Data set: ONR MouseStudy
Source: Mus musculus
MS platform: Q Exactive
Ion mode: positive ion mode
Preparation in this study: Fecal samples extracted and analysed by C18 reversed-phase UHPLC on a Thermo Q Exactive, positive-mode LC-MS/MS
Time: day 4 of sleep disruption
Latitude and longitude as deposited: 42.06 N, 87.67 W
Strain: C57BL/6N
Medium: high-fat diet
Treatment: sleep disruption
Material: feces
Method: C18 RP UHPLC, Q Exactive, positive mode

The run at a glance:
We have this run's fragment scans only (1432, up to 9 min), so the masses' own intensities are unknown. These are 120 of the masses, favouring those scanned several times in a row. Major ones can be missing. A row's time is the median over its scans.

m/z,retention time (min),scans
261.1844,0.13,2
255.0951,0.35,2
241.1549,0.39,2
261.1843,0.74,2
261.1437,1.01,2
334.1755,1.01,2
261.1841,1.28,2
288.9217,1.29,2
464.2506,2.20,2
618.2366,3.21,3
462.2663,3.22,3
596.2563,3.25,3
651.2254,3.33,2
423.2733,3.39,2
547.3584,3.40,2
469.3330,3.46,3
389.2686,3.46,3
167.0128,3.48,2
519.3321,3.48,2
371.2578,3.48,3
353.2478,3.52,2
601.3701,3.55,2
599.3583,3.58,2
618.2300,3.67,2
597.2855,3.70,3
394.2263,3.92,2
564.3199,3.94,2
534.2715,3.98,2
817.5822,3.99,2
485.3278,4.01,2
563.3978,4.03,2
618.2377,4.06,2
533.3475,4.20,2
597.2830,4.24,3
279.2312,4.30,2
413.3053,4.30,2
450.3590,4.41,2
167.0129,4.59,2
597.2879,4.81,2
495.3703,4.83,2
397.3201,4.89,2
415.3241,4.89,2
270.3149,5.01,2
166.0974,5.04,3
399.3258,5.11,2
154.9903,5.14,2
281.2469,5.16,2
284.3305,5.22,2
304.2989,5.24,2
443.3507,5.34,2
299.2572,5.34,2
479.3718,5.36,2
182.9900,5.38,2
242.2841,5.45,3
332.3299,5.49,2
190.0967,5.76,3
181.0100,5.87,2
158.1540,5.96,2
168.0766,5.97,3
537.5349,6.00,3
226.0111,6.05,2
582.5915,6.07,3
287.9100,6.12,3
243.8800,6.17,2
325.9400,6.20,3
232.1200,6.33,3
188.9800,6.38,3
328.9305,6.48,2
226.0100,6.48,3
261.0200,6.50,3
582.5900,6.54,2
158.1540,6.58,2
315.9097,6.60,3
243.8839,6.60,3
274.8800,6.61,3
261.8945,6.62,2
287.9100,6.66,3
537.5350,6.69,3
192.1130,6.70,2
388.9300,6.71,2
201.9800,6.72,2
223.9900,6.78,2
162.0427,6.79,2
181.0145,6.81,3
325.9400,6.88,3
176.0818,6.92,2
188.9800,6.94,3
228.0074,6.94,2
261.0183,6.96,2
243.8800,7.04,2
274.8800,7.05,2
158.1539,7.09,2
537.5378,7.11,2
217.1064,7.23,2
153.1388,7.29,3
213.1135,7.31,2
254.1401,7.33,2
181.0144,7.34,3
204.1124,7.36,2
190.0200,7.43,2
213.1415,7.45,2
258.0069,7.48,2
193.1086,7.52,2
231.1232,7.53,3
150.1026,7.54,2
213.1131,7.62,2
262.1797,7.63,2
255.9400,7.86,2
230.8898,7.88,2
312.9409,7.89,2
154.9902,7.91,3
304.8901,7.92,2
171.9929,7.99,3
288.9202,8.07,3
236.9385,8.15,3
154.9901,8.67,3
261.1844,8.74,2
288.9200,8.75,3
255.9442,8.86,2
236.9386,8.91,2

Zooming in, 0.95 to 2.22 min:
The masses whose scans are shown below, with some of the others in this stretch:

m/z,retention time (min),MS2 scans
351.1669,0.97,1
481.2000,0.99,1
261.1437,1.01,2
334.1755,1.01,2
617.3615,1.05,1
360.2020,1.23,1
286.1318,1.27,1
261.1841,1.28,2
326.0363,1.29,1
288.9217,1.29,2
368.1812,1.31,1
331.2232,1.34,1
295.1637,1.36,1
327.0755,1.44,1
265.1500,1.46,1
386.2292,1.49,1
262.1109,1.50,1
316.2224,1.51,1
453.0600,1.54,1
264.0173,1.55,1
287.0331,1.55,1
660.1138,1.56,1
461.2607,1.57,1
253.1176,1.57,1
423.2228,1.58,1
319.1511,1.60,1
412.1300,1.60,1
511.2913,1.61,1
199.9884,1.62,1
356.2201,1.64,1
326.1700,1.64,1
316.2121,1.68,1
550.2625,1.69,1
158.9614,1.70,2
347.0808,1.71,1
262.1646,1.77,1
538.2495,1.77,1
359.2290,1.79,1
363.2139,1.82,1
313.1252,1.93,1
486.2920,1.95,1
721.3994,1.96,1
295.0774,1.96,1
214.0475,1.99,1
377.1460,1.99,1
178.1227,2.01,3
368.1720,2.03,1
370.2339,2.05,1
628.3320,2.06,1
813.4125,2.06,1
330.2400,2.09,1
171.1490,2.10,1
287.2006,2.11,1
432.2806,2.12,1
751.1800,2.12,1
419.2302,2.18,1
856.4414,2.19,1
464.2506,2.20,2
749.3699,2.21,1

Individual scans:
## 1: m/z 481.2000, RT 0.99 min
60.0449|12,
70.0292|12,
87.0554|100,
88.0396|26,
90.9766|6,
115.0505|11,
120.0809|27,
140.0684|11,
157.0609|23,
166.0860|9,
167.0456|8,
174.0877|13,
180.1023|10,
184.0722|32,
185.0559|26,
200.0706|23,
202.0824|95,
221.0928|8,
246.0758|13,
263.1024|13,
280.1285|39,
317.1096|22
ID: By mass alone: 120.0809 C8H10N+, 88.0396 C3H6NO2+, 87.0554 C3H7N2O+, 70.0292 C3H4NO+, 60.0449 C2H6NO+. Commonly read as 120.0809 (phenylalanine immonium), though other structures fit. No formula scored well. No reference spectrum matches.

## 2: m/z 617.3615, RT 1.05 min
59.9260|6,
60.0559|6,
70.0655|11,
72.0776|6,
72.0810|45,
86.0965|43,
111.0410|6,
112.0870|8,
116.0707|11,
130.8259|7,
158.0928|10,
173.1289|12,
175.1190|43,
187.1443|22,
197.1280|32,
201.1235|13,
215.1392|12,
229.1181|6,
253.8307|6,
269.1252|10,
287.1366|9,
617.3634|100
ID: By mass alone: 116.0707 C5H10NO2+, 86.0965 C5H12N+, 72.0810 C4H10N+, 70.0655 C4H8N+. Commonly read as 86.0965 (leucine or isoleucine immonium), 70.0655 (proline immonium), though other structures fit. No formula scored well. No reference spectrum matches.

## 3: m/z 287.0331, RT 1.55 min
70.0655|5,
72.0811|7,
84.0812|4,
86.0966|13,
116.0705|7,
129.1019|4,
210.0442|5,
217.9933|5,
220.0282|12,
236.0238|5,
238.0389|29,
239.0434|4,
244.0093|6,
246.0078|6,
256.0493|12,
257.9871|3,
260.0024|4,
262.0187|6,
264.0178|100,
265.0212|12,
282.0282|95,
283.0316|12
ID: By mass alone: 86.0966 C5H12N+, 72.0811 C4H10N+. No formula scored well. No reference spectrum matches.

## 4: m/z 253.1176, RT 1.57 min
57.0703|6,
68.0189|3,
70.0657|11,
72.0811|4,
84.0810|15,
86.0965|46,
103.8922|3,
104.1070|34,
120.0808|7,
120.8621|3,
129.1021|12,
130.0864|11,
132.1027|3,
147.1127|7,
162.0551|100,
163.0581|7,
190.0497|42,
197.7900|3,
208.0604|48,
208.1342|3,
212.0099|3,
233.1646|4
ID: Likely formula C12H13NO4 ([M+NH4]+, ion C12H17N2O4+).
Fragment ions:
- 57.0703 C4H9+
- 70.0657 C4H8N+
- 84.0810 C5H10N+
- 86.0965 C5H12N+
- 120.0808 C8H10N+
- 129.1021 C6H13N2O+
- 130.0864 C6H12NO2+
- 162.0551 C9H8NO2+
- 190.0497 C10H8NO3+
- 208.0604 C10H10NO4+

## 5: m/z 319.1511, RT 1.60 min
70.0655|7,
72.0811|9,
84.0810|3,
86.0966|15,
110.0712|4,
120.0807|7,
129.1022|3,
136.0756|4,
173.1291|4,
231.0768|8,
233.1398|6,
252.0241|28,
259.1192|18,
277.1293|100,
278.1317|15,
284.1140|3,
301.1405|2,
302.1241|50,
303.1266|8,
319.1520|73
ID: Ion formula probably C14H19N6O3+.
Fragment ions:
- 70.0655 C4H8N+
- 72.0811 C4H10N+
- 86.0966 C5H12N+
- 120.0807 C8H10N+
- 231.0768 C12H11N2O3+
- 233.1398 C12H17N4O+
- 259.1192 C13H15N4O2+
- 277.1293 C13H17N4O3+
- 302.1241 C14H16N5O3+
- 319.1520 C14H19N6O3+ (precursor)

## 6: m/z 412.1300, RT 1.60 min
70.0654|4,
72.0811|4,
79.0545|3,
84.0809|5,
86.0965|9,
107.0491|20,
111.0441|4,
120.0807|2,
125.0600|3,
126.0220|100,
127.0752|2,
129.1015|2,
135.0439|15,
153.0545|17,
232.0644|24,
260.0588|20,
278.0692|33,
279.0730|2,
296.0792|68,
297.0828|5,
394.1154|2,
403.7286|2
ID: By mass alone: 86.0965 C5H12N+. Formula candidates: C24H18N3O4+, score 0.35. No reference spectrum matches.

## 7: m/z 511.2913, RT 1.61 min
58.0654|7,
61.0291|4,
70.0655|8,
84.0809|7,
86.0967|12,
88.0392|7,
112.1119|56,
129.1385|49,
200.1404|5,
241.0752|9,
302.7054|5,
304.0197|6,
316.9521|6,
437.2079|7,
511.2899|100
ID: Ion formula probably C28H39N4O5+. This ion alone may not settle the call.
Fragment ions:
- 58.0654 C3H8N+
- 61.0291 C2H5O2+
- 70.0655 C4H8N+
- 84.0809 C5H10N+
- 86.0967 C5H12N+
- 88.0392 C3H6NO2+
- 112.1119 C7H14N+
- 129.1385 C7H17N2+
- 200.1404 C9H18N3O2+
- 241.0752 C17H9N2+
- 437.2079 C25H29N2O5+
- 511.2899 C28H39N4O5+ (precursor)

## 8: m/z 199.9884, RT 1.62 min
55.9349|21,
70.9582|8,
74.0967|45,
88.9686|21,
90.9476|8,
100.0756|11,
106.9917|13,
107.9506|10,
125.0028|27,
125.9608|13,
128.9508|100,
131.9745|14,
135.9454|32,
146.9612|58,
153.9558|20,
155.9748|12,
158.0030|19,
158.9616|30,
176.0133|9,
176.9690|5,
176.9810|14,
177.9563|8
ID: Likely iron adduct ion: FeC4H13O3Cl+.

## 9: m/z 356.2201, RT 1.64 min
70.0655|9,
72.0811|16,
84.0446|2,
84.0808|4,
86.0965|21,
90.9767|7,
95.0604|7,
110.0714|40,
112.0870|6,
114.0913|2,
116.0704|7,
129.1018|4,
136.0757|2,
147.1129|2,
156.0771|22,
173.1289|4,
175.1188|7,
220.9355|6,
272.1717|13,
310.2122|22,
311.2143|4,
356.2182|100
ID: Ion formula probably C17H30N3O5+. This scan alone may not settle the call.
Fragment ions:
- 70.0655 C4H8N+
- 72.0811 C4H10N+
- 84.0446 C4H6NO+
- 84.0808 C5H10N+
- 86.0965 C5H12N+
- 95.0604 C5H7N2+
- 110.0714 C5H8N3+
- 112.0870 C5H10N3+
- 114.0913 C6H12NO+
- 116.0704 C5H10NO2+
- 129.1018 C6H13N2O+
- 136.0757 C8H10NO+
- 147.1129 C6H15N2O2+
- 156.0771 C6H10N3O2+
- 173.1289 C8H17N2O2+
- 310.2122 C16H28N3O3+
- 356.2182 C17H30N3O5+ (precursor)

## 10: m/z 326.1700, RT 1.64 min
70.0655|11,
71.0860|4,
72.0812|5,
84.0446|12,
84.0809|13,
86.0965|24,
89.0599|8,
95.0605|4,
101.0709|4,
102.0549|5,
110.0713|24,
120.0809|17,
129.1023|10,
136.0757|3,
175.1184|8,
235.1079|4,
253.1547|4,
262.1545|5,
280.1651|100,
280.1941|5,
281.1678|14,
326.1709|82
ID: Likely formula C15H23N3O5 ([M+H]+, ion C15H24N3O5+).
Fragment ions:
- 70.0655 C4H8N+
- 72.0812 C4H10N+
- 84.0446 C4H6NO+
- 84.0809 C5H10N+
- 86.0965 C5H12N+
- 89.0599 C4H9O2+
- 102.0549 C4H8NO2+
- 110.0713 C5H8N3+
- 120.0809 C8H10N+
- 129.1023 C6H13N2O+
- 262.1545 C14H20N3O2+
- 280.1651 C14H22N3O3+
- 326.1709 C15H24N3O5+ (precursor)

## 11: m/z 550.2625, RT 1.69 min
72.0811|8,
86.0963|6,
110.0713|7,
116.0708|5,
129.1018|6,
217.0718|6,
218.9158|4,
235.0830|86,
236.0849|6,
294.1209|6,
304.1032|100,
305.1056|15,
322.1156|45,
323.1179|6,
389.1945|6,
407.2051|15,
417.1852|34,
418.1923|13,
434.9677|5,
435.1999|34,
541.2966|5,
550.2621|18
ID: Likely formula C24H35N7O8 ([M+H]+, ion C24H36N7O8+). Class: Polypeptides.
Fragment ions:
- 72.0811 C4H10N+
- 86.0963 C5H12N+
- 110.0713 C5H8N3+
- 116.0708 C5H10NO2+
- 129.1018 C6H13N2O+
- 294.1209 C12H16N5O4+
- 322.1156 C13H16N5O5+
- 417.1852 C16H27N5O8+•
- 418.1923 C16H28N5O8+
- 550.2621 C24H36N7O8+ (precursor)

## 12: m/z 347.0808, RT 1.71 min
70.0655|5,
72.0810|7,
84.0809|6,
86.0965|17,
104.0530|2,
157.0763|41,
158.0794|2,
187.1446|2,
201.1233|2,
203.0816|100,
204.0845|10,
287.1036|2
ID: By mass alone: 86.0965 C5H12N+, 84.0809 C5H10N+, 72.0810 C4H10N+. Commonly read as 86.0965 (leucine or isoleucine immonium), though other structures fit. Formula candidates: C15H15N4O4S+, score 0.41. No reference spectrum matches.

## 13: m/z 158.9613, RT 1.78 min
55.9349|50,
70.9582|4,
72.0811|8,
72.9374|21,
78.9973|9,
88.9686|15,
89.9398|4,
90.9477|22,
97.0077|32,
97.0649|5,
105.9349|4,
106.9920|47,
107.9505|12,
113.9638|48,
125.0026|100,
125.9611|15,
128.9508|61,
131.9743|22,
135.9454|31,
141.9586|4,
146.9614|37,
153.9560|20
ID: Likely salt cluster ion.

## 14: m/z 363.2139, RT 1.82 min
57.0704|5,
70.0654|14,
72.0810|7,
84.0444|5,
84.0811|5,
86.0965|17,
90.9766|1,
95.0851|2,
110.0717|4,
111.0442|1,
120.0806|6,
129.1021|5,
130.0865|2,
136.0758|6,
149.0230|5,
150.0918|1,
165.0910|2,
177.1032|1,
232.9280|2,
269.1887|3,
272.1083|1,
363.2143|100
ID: By mass alone: 150.0918 C9H12NO+, 120.0806 C8H10N+, 95.0851 C7H11+, 86.0965 C5H12N+, 84.0811 C5H10N+, 84.0444 C4H6NO+, 72.0810 C4H10N+, 70.0654 C4H8N+, 57.0704 C4H9+. Commonly read as 120.0806 (phenylalanine immonium), 86.0965 (leucine or isoleucine immonium), 84.0811 (lysine or pipecolate immonium), though other structures fit. Formula candidates: C16H31N2O7+, score 0.12. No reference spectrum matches.

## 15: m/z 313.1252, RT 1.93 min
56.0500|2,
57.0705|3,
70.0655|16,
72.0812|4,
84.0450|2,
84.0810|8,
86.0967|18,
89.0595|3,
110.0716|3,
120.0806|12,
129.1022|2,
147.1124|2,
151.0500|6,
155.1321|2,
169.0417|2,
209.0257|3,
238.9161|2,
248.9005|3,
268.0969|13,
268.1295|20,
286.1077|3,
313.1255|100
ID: By mass alone: 147.1124 C6H15N2O2+, 120.0806 C8H10N+, 89.0595 C4H9O2+, 86.0967 C5H12N+, 84.0810 C5H10N+, 84.0450 C4H6NO+, 72.0812 C4H10N+, 70.0655 C4H8N+, 57.0705 C4H9+, 56.0500 C3H6N+. Commonly read as 120.0806 (phenylalanine immonium), 86.0967 (leucine or isoleucine immonium), 84.0810 (lysine or pipecolate immonium), though other structures fit. Formula candidates: C11H17N6O5+, score 0.10. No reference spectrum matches.

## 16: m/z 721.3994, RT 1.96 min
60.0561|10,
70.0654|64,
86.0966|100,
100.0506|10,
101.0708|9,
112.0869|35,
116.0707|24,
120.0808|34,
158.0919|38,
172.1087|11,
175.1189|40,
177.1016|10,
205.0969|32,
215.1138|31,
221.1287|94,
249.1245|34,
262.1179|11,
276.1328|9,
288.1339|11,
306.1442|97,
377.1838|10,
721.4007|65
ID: Ion formula probably C32H53N10O9+.
Fragment ions:
- 70.0654 C4H8N+
- 86.0966 C5H12N+
- 100.0506 C3H6N3O+
- 101.0708 C4H9N2O+
- 112.0869 C5H10N3+
- 116.0707 C5H10NO2+
- 120.0808 C8H10N+
- 158.0919 C6H12N3O2+
- 172.1087 C7H14N3O2+
- 175.1189 C6H15N4O2+
- 177.1016 C10H13N2O+
- 205.0969 C11H13N2O2+
- 215.1138 C8H15N4O3+
- 221.1287 C12H17N2O2+
- 249.1245 C13H17N2O3+
- 288.1339 C15H18N3O3+
- 721.4007 C32H53N10O9+ (precursor)
Candidates for C32H52N10O9 [M+H]+, with the chance of each:
- CC(C)CC(NC(=O)C(C)NC(=O)CNC(=O)C(Cc1ccccc1)NC(=O)C(N)C(C)O)C(=O)NCC(=O)NC(CCCN=C(N)N)C(=O)O (in silico) (0.15)
- none of these (0.85)

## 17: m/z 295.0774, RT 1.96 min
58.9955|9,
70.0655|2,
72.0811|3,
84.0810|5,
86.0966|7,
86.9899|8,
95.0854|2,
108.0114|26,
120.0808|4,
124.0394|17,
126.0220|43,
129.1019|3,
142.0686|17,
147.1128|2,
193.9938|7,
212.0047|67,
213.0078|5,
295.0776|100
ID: Likely formula C10H18N2O4S2 ([M+H]+, ion C10H19N2O4S2+). Class: Carboxylic acids and derivatives.
Fragment ions:
- 58.9955 C2H3S+
- 72.0811 C4H10N+
- 84.0810 C5H10N+
- 86.0966 C5H12N+
- 86.9899 C3H3OS+
- 108.0114 C2H6NO2S+
- 120.0808 C8H10N+
- 124.0394 C6H6NO2+
- 126.0220 C2H8NO3S+
- 142.0686 C7H12NS+
- 193.9938 C5H8NO3S2+
- 212.0047 C5H10NO4S2+
- 295.0776 C10H19N2O4S2+ (precursor)
Candidates for C10H18N2O4S2 [M+H]+, with the chance of each:
- CCC(C)C1=NC(C(=O)NCCS(=O)(=O)O)CS1 (0.48)
- none of these (0.52)

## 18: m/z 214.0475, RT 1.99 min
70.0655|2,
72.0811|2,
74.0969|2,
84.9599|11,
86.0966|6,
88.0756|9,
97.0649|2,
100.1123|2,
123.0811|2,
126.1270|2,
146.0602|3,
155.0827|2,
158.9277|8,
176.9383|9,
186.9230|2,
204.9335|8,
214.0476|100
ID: Ion formula probably C10H9NNaO3+. This scan alone may not settle the call.

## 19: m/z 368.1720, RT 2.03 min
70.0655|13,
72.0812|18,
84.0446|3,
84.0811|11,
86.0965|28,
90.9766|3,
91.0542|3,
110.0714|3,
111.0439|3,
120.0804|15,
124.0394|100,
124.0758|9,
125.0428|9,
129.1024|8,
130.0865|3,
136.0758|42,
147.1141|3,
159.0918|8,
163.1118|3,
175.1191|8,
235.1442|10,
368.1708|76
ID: Likely formula C18H25NO7 ([M+H]+, ion C18H26NO7+). This scan alone may not settle the call.
Fragment ions:
- 70.0655 C4H8N+
- 72.0812 C4H10N+
- 84.0811 C5H10N+
- 86.0965 C5H12N+
- 120.0804 C8H10N+
- 124.0394 C6H6NO2+
- 124.0758 C7H10NO+
- 136.0758 C8H10NO+
- 368.1708 C18H26NO7+ (precursor)

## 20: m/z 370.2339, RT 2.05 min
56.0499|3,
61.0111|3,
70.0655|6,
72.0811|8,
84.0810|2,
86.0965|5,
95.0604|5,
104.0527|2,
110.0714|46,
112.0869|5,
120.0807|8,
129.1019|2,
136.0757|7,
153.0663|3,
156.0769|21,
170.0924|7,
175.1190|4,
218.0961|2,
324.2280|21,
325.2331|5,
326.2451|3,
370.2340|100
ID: Ion formula probably C18H32N3O5+.
Fragment ions:
- 56.0499 C3H6N+
- 70.0655 C4H8N+
- 72.0811 C4H10N+
- 84.0810 C5H10N+
- 86.0965 C5H12N+
- 95.0604 C5H7N2+
- 110.0714 C5H8N3+
- 112.0869 C5H10N3+
- 120.0807 C8H10N+
- 129.1019 C6H13N2O+
- 136.0757 C8H10NO+
- 153.0663 C7H9N2O2+
- 156.0769 C6H10N3O2+
- 170.0924 C7H12N3O2+
- 324.2280 C17H30N3O3+
- 326.2451 C17H32N3O3+
- 370.2340 C18H32N3O5+ (precursor)

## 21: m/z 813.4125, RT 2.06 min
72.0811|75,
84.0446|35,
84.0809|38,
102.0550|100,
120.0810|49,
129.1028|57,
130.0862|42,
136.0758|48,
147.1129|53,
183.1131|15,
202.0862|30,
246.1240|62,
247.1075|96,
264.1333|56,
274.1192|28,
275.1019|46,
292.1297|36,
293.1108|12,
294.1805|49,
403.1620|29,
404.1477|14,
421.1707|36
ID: Ion formula probably C34H57N10O13+. This ion alone may not settle the call.
Fragment ions:
- 72.0811 C4H10N+
- 84.0446 C4H6NO+
- 84.0809 C5H10N+
- 102.0550 C4H8NO2+
- 120.0810 C8H10N+
- 129.1028 C6H13N2O+
- 130.0862 C6H12NO2+
- 136.0758 C8H10NO+
- 147.1129 C6H15N2O2+
- 183.1131 C9H15N2O2+
- 202.0862 C12H12NO2+
- 246.1240 C13H16N3O2+
- 247.1075 C13H15N2O3+
- 274.1192 C14H16N3O3+

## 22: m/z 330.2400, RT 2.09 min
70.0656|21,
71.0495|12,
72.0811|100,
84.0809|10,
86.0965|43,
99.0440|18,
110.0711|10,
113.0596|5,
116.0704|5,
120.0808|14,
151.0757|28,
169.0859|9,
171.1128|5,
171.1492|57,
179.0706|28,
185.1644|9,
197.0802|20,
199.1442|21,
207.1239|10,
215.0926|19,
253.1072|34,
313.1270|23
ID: Likely formula C16H31N3O4 ([M+H]+, ion C16H32N3O4+). This scan alone may not settle the call.
Fragment ions:
- 70.0656 C4H8N+
- 71.0495 C4H7O+
- 72.0811 C4H10N+
- 84.0809 C5H10N+
- 86.0965 C5H12N+
- 99.0440 C5H7O2+
- 110.0711 C5H8N3+
- 113.0596 C6H9O2+
- 116.0704 C5H10NO2+
- 120.0808 C8H10N+
- 151.0757 C9H11O2+
- 169.0859 C9H13O3+
- 171.1128 C8H15N2O2+
- 171.1492 C9H19N2O+
- 179.0706 C10H11O3+
- 185.1644 C10H21N2O+
- 199.1442 C10H19N2O2+
Candidates for C16H31N3O4 [M+H]+, with the chance of each:
- Leu-Val-Val, CC(C)CC(N)C(=O)NC(C(=O)NC(C(=O)O)C(C)C)C(C)C (0.09)
- Ile-Val-Val, CCC(C)C(N)C(=O)NC(C(=O)NC(C(=O)O)C(C)C)C(C)C (0.04)
- Val-Ile-Val, CCC(C)C(NC(=O)C(N)C(C)C)C(=O)NC(C(=O)O)C(C)C (0.04)
- Val-Leu-Val, CC(C)CC(NC(=O)C(N)C(C)C)C(=O)NC(C(=O)O)C(C)C (0.03)
- none of these (0.80)

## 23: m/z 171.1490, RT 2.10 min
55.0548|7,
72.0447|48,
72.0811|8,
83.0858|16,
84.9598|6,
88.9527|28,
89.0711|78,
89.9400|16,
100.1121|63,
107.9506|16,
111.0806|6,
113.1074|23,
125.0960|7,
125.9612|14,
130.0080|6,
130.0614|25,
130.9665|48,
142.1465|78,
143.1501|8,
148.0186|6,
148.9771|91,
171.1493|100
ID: Likely formula C9H18N2O ([M+H]+, ion C9H19N2O+).
Fragment ions:
- 55.0548 C4H7+
- 72.0447 C3H6NO+
- 72.0811 C4H10N+
- 83.0858 C6H11+
- 89.0711 C3H9N2O+
- 100.1121 C6H14N+
- 111.0806 C7H11O+
- 113.1074 C6H13N2+
- 125.0960 C8H13O+
- 171.1493 C9H19N2O+ (precursor)
Candidates for C9H18N2O [M+H]+, with the chance of each:
- 2-amino-N-cyclohexylpropanamide, CC(N)C(=O)NC1CCCCC1 (0.20)
- 1-Cyclohexyl-3-ethylurea, CCNC(=O)NC1CCCCC1 (0.08)
- none of these (0.72)

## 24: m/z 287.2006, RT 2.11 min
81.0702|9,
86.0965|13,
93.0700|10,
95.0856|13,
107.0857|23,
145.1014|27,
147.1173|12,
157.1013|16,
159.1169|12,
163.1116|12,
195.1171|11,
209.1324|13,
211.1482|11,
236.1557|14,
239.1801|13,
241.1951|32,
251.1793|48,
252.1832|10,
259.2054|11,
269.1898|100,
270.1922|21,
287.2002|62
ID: Neutral losses: H2O to 269.1898, CO to 259.2054, 2 H2O to 251.1793, CH2O2 to 241.1951. By mass alone: 159.1169 C12H15+, 157.1013 C12H13+, 147.1173 C11H15+, 145.1014 C11H13+, 107.0857 C8H11+, 95.0856 C7H11+, 93.0700 C7H9+, 86.0965 C5H12N+, 81.0702 C6H9+. No formula scored well. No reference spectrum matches.

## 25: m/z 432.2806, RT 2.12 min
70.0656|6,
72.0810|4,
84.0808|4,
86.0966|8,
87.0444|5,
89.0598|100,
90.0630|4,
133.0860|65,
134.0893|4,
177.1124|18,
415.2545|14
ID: [M+NH4]+ of C18H38O10, probably Nonaethylene glycol, OCCOCCOCCOCCOCCOCCOCCOCCOCCO. Class: Organooxygen compounds.
Fragment ions:
- 87.0444 C4H7O2+
- 89.0598 C4H9O2+ (piece *CCOCCO)
- 133.0860 C6H13O3+ (piece *CCOCCOCCO)
- 177.1124 C8H17O4+ (piece *CCOCCOCCOCCO)
- 415.2545 C18H39O10+
Candidates for C18H38O10 [M+NH4]+, with the chance of each:
- Nonaethylene glycol, OCCOCCOCCOCCOCCOCCOCCOCCOCCO (0.86)
- none of these (0.14)

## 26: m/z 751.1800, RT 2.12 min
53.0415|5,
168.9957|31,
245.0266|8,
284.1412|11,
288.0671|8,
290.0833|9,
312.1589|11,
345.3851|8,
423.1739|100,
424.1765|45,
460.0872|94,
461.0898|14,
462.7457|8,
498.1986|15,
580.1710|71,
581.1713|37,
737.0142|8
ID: Likely formula C37H38N2O9S3 ([M+H]+, ion C37H39N2O9S3+). Class: Triphenyl compounds.
Fragment ions:
- 168.9957 C7H5O3S+
- 312.1589 C19H22NO3+
- 423.1739 C24H27N2O3S+
Candidates for C37H38N2O9S3 [M+H]+, with the chance of each:
- CCN(Cc1cccc(S(=O)(=O)O)c1)c1ccc(C(c2ccc(N(CC)Cc3cccc(S(=O)(=O)O)c3)cc2)c2ccccc2S(=O)(=O)O)cc1 (0.45)
- CCN(Cc1ccccc1S(=O)(=O)O)c1ccc(C(c2ccc(N(CC)Cc3ccccc3S(=O)(=O)O)cc2)c2ccccc2S(=O)(=O)O)cc1 (0.15)
- CCN(Cc1cccc(S(=O)(=O)O)c1)c1ccc(C(c2ccc(N(CC)Cc3cccc(S(=O)(=O)O)c3)cc2)c2ccc(S(=O)(=O)O)cc2)cc1 (0.08)
- CCN(Cc1ccc(S(=O)(=O)O)cc1)c1ccc(C(c2ccc(N(CC)Cc3ccc(S(=O)(=O)O)cc3)cc2)c2ccccc2S(=O)(=O)O)cc1 (0.06)
- none of these (0.26)

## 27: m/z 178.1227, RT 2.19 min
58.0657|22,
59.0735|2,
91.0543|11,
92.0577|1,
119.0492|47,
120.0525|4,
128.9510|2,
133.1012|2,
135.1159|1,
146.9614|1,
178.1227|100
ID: Ion formula C11H16NO+; adduct and structure open. Class: Benzene and substituted derivatives.
Fragment ions:
- 58.0657 C3H8N+
- 91.0543 C7H7+
- 119.0492 C8H7O+
- 133.1012 C10H13+
- 178.1227 C11H16NO+ (precursor)
Candidates for C11H16NO [M]+, with the chance of each:
- (3-formylphenyl)methyl-trimethylazanium, C[N+](C)(C)Cc1cccc(C=O)c1 (0.34)
- (2-formylphenyl)methyl-trimethylazanium, C[N+](C)(C)Cc1ccccc1C=O (0.27)
- trimethyl(phenacyl)azanium, C[N+](C)(C)CC(=O)c1ccccc1 (0.16)
- (4-formylphenyl)methyl-trimethylazanium, C[N+](C)(C)Cc1ccc(C=O)cc1 (0.04)
- none of these (0.19)

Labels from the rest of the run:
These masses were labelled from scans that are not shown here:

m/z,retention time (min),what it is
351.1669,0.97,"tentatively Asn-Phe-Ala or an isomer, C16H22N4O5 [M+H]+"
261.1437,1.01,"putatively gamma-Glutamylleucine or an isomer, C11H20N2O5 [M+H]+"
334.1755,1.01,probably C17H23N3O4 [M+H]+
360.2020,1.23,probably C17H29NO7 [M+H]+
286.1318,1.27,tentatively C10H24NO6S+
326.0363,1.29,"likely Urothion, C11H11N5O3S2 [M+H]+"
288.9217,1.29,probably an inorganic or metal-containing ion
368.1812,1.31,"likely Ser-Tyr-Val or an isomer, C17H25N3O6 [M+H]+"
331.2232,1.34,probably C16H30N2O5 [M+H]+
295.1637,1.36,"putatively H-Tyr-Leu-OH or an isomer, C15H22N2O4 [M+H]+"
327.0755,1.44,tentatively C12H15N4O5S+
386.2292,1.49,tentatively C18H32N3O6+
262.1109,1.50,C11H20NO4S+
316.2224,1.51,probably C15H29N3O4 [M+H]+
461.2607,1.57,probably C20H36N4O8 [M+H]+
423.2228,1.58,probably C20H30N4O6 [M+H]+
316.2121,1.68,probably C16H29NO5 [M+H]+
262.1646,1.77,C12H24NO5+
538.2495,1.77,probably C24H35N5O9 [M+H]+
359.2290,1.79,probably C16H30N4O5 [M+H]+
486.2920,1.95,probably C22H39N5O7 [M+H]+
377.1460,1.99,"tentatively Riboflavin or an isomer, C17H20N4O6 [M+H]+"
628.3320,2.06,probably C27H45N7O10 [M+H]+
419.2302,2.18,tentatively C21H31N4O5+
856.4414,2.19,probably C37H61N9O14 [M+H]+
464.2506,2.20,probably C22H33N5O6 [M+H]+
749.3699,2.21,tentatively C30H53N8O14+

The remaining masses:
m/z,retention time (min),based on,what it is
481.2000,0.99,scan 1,unknown
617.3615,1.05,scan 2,unknown
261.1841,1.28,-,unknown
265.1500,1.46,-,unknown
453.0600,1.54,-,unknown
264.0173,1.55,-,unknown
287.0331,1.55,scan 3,unknown
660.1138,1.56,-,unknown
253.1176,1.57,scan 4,probably C12H13NO4 [M+NH4]+
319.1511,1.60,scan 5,tentatively C14H19N6O3+
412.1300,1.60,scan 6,unknown
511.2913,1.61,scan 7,tentatively C28H39N4O5+
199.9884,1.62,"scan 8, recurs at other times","probably an iron adduct ion (perhaps background, or a peak's tail)"
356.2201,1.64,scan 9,tentatively C17H30N3O5+
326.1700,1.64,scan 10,probably C15H23N3O5 [M+H]+
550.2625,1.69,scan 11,probably C24H35N7O8 [M+H]+
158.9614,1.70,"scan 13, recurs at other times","probably a salt cluster ion (perhaps background, or a peak's tail)"
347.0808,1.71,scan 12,unknown
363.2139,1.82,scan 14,unknown
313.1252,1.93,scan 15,unknown
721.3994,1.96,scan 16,tentatively C32H53N10O9+
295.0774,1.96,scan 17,probably C10H18N2O4S2 [M+H]+
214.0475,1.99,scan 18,tentatively C10H9NNaO3+
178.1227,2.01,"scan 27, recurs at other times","C11H16NO+ (perhaps background, or a peak's tail)"
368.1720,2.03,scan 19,probably C18H25NO7 [M+H]+
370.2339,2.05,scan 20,tentatively C18H32N3O5+
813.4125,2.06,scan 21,tentatively C34H57N10O13+
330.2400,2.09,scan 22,probably C16H31N3O4 [M+H]+
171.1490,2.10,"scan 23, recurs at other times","probably C9H18N2O [M+H]+ (perhaps background, or a peak's tail)"
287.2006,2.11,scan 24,unknown
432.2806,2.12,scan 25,"likely Nonaethylene glycol, C18H38O10 [M+NH4]+, usually a lab contaminant"
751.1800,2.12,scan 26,probably C37H38N2O9S3 [M+H]+